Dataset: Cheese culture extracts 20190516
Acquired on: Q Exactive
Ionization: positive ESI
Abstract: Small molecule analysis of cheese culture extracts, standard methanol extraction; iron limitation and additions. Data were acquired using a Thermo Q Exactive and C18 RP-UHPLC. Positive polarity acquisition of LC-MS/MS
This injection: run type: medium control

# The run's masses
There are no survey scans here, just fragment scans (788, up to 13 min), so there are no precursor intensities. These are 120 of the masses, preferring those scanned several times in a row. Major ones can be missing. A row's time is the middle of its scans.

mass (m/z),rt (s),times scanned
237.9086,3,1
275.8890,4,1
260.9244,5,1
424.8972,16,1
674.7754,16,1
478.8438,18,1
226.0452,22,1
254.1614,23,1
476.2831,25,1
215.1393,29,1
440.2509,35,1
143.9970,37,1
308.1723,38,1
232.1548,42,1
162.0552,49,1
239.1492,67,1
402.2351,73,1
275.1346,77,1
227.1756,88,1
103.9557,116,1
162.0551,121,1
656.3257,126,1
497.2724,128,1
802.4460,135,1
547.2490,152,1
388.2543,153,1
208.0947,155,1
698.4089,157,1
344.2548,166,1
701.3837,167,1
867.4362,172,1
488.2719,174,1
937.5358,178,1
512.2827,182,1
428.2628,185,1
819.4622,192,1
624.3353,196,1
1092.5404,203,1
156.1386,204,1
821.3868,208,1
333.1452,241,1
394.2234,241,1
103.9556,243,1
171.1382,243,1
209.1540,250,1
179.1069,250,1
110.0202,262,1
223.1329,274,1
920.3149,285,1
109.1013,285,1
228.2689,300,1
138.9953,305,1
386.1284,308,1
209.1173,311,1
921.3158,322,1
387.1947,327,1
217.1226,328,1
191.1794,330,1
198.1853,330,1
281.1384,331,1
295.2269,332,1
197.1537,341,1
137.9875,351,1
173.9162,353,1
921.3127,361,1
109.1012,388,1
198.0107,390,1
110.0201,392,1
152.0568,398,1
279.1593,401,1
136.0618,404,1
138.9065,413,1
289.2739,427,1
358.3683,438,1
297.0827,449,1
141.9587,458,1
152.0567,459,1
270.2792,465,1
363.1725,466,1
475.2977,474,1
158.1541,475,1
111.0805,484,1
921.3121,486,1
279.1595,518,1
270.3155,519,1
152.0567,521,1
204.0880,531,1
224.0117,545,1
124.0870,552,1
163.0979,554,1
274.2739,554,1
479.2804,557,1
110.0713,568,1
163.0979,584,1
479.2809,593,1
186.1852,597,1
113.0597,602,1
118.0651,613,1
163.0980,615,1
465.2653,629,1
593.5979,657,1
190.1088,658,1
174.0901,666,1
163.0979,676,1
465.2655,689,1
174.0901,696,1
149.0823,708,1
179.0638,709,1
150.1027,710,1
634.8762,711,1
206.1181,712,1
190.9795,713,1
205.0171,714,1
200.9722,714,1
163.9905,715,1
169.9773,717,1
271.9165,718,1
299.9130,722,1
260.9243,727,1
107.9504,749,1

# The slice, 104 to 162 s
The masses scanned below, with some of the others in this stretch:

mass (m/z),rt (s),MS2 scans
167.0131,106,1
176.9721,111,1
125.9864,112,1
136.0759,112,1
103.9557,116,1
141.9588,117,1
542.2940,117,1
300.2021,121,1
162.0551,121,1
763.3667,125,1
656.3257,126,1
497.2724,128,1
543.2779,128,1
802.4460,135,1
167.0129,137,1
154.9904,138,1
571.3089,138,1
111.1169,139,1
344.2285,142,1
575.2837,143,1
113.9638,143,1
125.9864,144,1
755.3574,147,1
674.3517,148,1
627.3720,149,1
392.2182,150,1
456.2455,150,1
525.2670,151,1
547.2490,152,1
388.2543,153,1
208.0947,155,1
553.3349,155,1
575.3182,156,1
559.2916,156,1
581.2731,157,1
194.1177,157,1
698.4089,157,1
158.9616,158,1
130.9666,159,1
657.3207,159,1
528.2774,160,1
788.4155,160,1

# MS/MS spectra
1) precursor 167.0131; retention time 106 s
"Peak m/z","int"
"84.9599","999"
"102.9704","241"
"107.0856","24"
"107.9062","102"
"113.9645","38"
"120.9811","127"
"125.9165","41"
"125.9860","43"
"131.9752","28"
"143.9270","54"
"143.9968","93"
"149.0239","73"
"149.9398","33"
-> Reads as inorganic or metal-containing ion.

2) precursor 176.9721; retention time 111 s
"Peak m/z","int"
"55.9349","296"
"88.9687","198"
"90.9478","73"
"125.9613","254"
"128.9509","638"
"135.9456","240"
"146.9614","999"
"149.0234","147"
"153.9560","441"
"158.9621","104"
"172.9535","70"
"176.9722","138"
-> Reads as inorganic or metal-containing ion.

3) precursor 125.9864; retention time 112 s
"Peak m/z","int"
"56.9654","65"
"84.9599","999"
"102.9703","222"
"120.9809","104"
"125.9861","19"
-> Probably not a sample metabolite as such: calcium adduct ion, CaC3H4NO2+.

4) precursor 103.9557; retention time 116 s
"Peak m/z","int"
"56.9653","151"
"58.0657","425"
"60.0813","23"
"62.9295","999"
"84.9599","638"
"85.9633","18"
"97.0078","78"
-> Reads as inorganic or metal-containing ion.

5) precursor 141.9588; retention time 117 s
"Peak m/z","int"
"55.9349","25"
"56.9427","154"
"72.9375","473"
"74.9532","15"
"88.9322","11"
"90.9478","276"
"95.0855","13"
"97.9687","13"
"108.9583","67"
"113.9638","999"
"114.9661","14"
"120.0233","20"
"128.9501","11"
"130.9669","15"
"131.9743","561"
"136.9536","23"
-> Reads as inorganic or metal-containing ion.

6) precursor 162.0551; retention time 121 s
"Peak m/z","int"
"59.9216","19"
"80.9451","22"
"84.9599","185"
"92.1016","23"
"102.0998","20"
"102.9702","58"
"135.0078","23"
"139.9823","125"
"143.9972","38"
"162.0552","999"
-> Reads as metal adduct ion.

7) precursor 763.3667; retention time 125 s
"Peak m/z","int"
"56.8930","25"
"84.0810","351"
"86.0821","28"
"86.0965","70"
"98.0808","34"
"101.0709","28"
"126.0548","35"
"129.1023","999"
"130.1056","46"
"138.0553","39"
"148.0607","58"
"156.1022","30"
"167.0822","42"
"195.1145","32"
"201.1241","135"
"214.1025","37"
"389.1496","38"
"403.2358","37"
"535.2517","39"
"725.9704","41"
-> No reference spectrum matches. No formula scored well. Small ions: 148.0607 C5H10NO4+, 129.1023 C6H13N2O+, 86.0965 C5H12N+, 84.0810 C5H10N+. Commonly read as 84.0810 (lysine or pipecolate immonium), though other structures fit.

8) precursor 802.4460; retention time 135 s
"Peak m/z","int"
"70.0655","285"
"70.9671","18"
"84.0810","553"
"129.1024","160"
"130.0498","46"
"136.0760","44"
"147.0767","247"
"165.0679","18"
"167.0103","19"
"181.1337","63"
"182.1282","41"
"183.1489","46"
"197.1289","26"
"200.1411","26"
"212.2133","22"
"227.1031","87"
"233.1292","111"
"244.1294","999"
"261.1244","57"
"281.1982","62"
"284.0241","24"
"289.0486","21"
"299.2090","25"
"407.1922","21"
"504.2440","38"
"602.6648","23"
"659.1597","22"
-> Assigned ions: 244.1294 C10H18N3O4+, 233.1292 C13H17N2O2+, 147.0767 C5H11N2O3+, 129.1024 C6H13N2O+, 84.0810 C5H10N+, 70.0655 C4H8N+. Likely CC(NC(=O)C(N)CCCCN)C(=O)NC(C(=O)N1CCCC1C(=O)NC(Cc1ccc(O)cc1)C(=O)N1CCCC1C(=O)NC(CCC(N)=O)C(=O)O)C(C)C or a close isomer (C38H59N9O10, [M+H]+).

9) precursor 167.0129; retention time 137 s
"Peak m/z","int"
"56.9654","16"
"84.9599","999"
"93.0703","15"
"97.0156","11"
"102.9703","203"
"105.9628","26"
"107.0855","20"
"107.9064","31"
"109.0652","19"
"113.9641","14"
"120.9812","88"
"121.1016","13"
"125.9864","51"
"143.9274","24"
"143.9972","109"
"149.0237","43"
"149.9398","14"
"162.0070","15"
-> Reads as inorganic or metal-containing ion.

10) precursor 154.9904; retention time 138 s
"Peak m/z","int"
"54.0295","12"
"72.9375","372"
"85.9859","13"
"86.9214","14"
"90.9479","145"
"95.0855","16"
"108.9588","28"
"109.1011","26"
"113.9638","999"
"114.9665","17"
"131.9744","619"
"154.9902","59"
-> Reads as inorganic or metal-containing ion.

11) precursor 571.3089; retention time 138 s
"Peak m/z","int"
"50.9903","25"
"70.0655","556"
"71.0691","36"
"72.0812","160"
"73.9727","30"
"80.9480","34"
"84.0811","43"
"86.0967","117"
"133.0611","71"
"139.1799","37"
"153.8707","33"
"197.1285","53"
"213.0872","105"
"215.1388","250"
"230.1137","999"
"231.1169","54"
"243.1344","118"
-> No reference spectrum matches. No formula scored well. Small ions: 86.0967 C5H12N+, 72.0812 C4H10N+, 70.0655 C4H8N+. Commonly read as 70.0655 (proline immonium), though other structures fit.

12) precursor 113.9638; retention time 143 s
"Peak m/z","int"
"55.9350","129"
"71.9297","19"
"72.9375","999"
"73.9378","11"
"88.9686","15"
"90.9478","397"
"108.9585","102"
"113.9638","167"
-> Reads as inorganic or metal-containing ion.

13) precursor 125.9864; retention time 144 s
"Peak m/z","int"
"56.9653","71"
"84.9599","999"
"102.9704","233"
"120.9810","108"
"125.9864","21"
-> Probably not a sample metabolite as such: calcium adduct ion, CaC3H4NO2+.

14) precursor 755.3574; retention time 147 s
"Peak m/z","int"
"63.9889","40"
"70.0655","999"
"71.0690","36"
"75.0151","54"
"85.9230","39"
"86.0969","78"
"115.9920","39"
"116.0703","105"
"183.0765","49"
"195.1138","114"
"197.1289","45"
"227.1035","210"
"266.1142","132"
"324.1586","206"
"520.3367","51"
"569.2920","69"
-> Fragments: 195.1138 C10H15N2O2+, 116.0703 C5H10NO2+, 86.0969 C5H12N+, 70.0655 C4H8N+. Likely formula C32H50N8O13 ([M+H]+, ion C32H51N8O13+).

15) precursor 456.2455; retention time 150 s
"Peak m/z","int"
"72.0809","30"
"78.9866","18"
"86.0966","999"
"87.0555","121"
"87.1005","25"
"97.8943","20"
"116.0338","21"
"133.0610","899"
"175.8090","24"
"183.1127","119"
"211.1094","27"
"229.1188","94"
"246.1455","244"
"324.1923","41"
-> Assigned ions: 246.1455 C10H20N3O4+, 133.0610 C4H9N2O3+, 87.0555 C3H7N2O+, 86.0966 C5H12N+. Likely formula C20H33N5O7 ([M+H]+, ion C20H34N5O7+).
Structure candidates for C20H33N5O7 [M+H]+, most likely first: CC(C)CC(NC(=O)C(NC(=O)C1CCC(=O)N1)C(C)C)C(=O)NC(CC(N)=O)C(=O)O (in silico), p=0.13 | CCC(C)C(NC(=O)C(NC(=O)C1CCC(=O)N1)C(C)C)C(=O)NC(CC(N)=O)C(=O)O (in silico), p=0.04 | none of these, p=0.83

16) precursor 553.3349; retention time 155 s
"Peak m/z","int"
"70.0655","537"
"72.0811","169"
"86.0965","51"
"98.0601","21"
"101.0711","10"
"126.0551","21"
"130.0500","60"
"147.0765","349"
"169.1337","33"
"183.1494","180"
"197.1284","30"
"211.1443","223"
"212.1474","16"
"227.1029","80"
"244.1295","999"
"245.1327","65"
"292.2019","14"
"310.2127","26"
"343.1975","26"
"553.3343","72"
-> Tentatively CC(C)CC(N)C(=O)N1CCCC1C(=O)NC(C(=O)N1CCCC1C(=O)NC(CCC(N)=O)C(=O)O)C(C)C or a related isomer (C26H44N6O7, [M+H]+).

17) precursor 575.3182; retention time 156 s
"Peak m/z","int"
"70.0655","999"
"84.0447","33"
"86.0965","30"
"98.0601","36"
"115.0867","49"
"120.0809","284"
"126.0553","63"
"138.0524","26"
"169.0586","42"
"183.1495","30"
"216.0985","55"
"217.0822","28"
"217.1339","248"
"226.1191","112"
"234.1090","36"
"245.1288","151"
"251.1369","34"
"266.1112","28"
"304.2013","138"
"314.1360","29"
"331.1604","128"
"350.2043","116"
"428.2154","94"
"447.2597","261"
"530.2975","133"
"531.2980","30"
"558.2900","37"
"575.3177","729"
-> Elutes with scan 16, and the two masses fit one molecule, C26H44N6O7, as [M+H]+ there and [M+Na]+ here. That would make the ion C26H44N6NaO7+.
Structure candidates for C26H44N6O7 [M+Na]+, most likely first: CC(C)CC(N)C(=O)N1CCCC1C(=O)NC(C(=O)N1CCCC1C(=O)NC(CCC(N)=O)C(=O)O)C(C)C, p=0.19 | CCC(C)C(N)C(=O)N1CCCC1C(=O)NC(C(=O)N1CCCC1C(=O)NC(CCC(N)=O)C(=O)O)C(C)C (in silico), p=0.03 | none of these, p=0.78

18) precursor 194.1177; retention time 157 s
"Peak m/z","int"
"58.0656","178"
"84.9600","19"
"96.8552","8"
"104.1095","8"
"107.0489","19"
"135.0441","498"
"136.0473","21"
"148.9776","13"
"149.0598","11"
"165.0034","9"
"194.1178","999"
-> Fragments: 135.0441 C8H7O2+, 58.0656 C3H8N+. Likely formula C11H16NO2 ([M]+, ion C11H16NO2+).
Structure candidates for C11H16NO2 [M]+, most likely first: (4-carboxyphenyl)methyl-trimethylazanium, C[N+](C)(C)Cc1ccc(C(=O)O)cc1, p=0.55 | (3-carboxyphenyl)methyl-trimethylazanium, C[N+](C)(C)Cc1cccc(C(=O)O)c1, p=0.06 | none of these, p=0.39

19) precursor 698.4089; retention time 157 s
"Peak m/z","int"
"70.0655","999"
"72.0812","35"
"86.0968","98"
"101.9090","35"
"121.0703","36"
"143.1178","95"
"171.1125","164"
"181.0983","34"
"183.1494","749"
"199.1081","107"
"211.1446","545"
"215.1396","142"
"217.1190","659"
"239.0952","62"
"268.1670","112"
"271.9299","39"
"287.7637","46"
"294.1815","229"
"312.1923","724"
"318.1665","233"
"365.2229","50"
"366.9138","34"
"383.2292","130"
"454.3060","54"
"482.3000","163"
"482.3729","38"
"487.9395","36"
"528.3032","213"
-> Likely formula C32H55N7O10 ([M+H]+, ion C32H56N7O10+).

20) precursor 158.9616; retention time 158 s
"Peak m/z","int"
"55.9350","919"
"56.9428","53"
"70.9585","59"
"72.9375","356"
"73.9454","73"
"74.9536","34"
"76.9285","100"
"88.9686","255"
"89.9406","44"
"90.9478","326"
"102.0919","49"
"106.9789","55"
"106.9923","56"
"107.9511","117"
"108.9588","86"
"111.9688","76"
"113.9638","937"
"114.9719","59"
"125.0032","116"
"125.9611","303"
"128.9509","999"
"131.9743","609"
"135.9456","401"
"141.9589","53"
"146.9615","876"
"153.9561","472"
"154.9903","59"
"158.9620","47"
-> Reads as salt cluster ion.

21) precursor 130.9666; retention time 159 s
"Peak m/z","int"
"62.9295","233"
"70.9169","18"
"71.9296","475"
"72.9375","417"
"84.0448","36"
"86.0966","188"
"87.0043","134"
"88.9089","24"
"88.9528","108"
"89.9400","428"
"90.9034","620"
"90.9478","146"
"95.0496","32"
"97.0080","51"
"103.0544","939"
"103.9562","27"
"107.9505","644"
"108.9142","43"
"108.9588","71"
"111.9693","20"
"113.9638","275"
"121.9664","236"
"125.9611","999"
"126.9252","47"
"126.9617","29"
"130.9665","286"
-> Reads as inorganic or metal-containing ion.

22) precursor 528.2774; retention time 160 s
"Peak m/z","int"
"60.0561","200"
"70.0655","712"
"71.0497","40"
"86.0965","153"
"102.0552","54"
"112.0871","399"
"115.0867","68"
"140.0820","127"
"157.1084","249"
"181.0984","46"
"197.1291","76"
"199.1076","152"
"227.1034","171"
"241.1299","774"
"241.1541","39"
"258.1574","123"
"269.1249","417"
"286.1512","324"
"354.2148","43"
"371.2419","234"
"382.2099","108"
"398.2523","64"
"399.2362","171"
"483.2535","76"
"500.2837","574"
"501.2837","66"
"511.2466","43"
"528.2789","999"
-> Fragment formulas: 500.2837 C21H38N7O7+, 269.1249 C11H17N4O4+, 241.1299 C10H17N4O3+, 157.1084 C6H13N4O+, 112.0871 C5H10N3+, 70.0655 C4H8N+. Tentative composition C22H38N7O8+.

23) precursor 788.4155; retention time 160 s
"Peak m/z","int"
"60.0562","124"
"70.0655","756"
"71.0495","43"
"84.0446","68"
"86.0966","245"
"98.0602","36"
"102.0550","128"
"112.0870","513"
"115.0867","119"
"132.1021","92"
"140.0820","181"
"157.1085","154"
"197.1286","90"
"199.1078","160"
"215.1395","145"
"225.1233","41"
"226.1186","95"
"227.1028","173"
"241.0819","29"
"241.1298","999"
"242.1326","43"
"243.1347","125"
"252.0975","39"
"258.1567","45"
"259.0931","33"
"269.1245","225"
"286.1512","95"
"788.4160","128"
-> Tentative composition C33H58N9O13+.

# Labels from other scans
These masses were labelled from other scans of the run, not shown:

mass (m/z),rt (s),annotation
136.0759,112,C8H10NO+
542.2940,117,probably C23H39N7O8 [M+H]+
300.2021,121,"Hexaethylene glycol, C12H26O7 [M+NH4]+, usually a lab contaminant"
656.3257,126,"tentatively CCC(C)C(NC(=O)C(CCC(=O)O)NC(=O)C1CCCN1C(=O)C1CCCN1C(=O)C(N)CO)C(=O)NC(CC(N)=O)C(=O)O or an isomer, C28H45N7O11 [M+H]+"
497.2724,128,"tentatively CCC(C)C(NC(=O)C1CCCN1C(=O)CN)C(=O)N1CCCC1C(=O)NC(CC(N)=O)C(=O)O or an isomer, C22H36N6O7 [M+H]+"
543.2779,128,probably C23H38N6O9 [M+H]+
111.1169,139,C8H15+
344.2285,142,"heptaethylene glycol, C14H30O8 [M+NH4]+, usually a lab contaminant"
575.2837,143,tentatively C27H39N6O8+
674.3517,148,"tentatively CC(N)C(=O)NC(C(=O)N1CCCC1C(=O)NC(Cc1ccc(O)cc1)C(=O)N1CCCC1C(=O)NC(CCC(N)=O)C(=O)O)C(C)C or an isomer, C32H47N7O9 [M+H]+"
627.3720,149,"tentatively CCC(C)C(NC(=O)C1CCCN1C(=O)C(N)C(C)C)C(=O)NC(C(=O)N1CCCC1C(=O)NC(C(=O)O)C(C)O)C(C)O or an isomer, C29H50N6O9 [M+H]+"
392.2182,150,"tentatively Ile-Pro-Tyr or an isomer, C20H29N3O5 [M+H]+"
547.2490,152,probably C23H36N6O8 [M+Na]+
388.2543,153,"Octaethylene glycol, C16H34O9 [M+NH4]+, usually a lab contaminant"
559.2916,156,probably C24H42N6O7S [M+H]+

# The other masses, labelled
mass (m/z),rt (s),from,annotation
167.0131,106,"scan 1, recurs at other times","probably an inorganic or metal-containing ion (perhaps background, or a peak's tail)"
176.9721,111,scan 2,probably an inorganic or metal-containing ion
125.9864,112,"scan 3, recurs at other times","probably a calcium adduct ion (perhaps background, or a peak's tail)"
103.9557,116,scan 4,probably an inorganic or metal-containing ion
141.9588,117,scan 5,probably an inorganic or metal-containing ion
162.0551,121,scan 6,probably a metal adduct ion
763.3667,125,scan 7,unassigned
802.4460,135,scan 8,"likely CC(NC(=O)C(N)CCCCN)C(=O)NC(C(=O)N1CCCC1C(=O)NC(Cc1ccc(O)cc1)C(=O)N1CCCC1C(=O)NC(CCC(N)=O)C(=O)O)C(C)C or an isomer, C38H59N9O10 [M+H]+"
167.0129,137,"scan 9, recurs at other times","probably an inorganic or metal-containing ion (perhaps background, or a peak's tail)"
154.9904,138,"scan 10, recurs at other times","probably an inorganic or metal-containing ion (perhaps background, or a peak's tail)"
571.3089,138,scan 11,unassigned
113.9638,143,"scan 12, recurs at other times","probably an inorganic or metal-containing ion (perhaps background, or a peak's tail)"
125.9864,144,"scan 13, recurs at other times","probably a calcium adduct ion (perhaps background, or a peak's tail)"
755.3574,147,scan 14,probably C32H50N8O13 [M+H]+
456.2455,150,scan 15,probably C20H33N5O7 [M+H]+
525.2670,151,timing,probably [M+H]+ of the molecule that gives 547.2490 (C23H36N6O8)
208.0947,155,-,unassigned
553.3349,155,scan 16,"tentatively CC(C)CC(N)C(=O)N1CCCC1C(=O)NC(C(=O)N1CCCC1C(=O)NC(CCC(N)=O)C(=O)O)C(C)C or an isomer, C26H44N6O7 [M+H]+"
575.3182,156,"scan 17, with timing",probably [M+Na]+ of the molecule that gives 553.3349 (C26H44N6O7)
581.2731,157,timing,probably [M+Na]+ of the molecule that gives 559.2916 (C24H42N6O7S)
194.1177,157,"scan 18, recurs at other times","probably C11H16NO2 [M]+ (perhaps background, or a peak's tail)"
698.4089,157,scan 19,probably C32H55N7O10 [M+H]+
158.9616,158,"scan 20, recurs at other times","probably a salt cluster ion (perhaps background, or a peak's tail)"
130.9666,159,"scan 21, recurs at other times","probably an inorganic or metal-containing ion (perhaps background, or a peak's tail)"
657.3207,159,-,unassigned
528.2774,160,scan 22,tentatively C22H38N7O8+
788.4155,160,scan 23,tentatively C33H58N9O13+

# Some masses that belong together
- At 152 s, 2 masses probably come from one molecule, C23H36N6O8: 547.2490 [M+Na]+ and 525.2670 [M+H]+.
- At 155 s, 2 masses probably come from one molecule, tentatively CC(C)CC(N)C(=O)N1CCCC1C(=O)NC(C(=O)N1CCCC1C(=O)NC(CCC(N)=O)C(=O)O)C(C)C or an isomer (C26H44N6O7): 553.3349 [M+H]+ and 575.3182 [M+Na]+.
- At 156 s, 2 masses probably come from one molecule, C24H42N6O7S: 559.2916 [M+H]+ and 581.2731 [M+Na]+.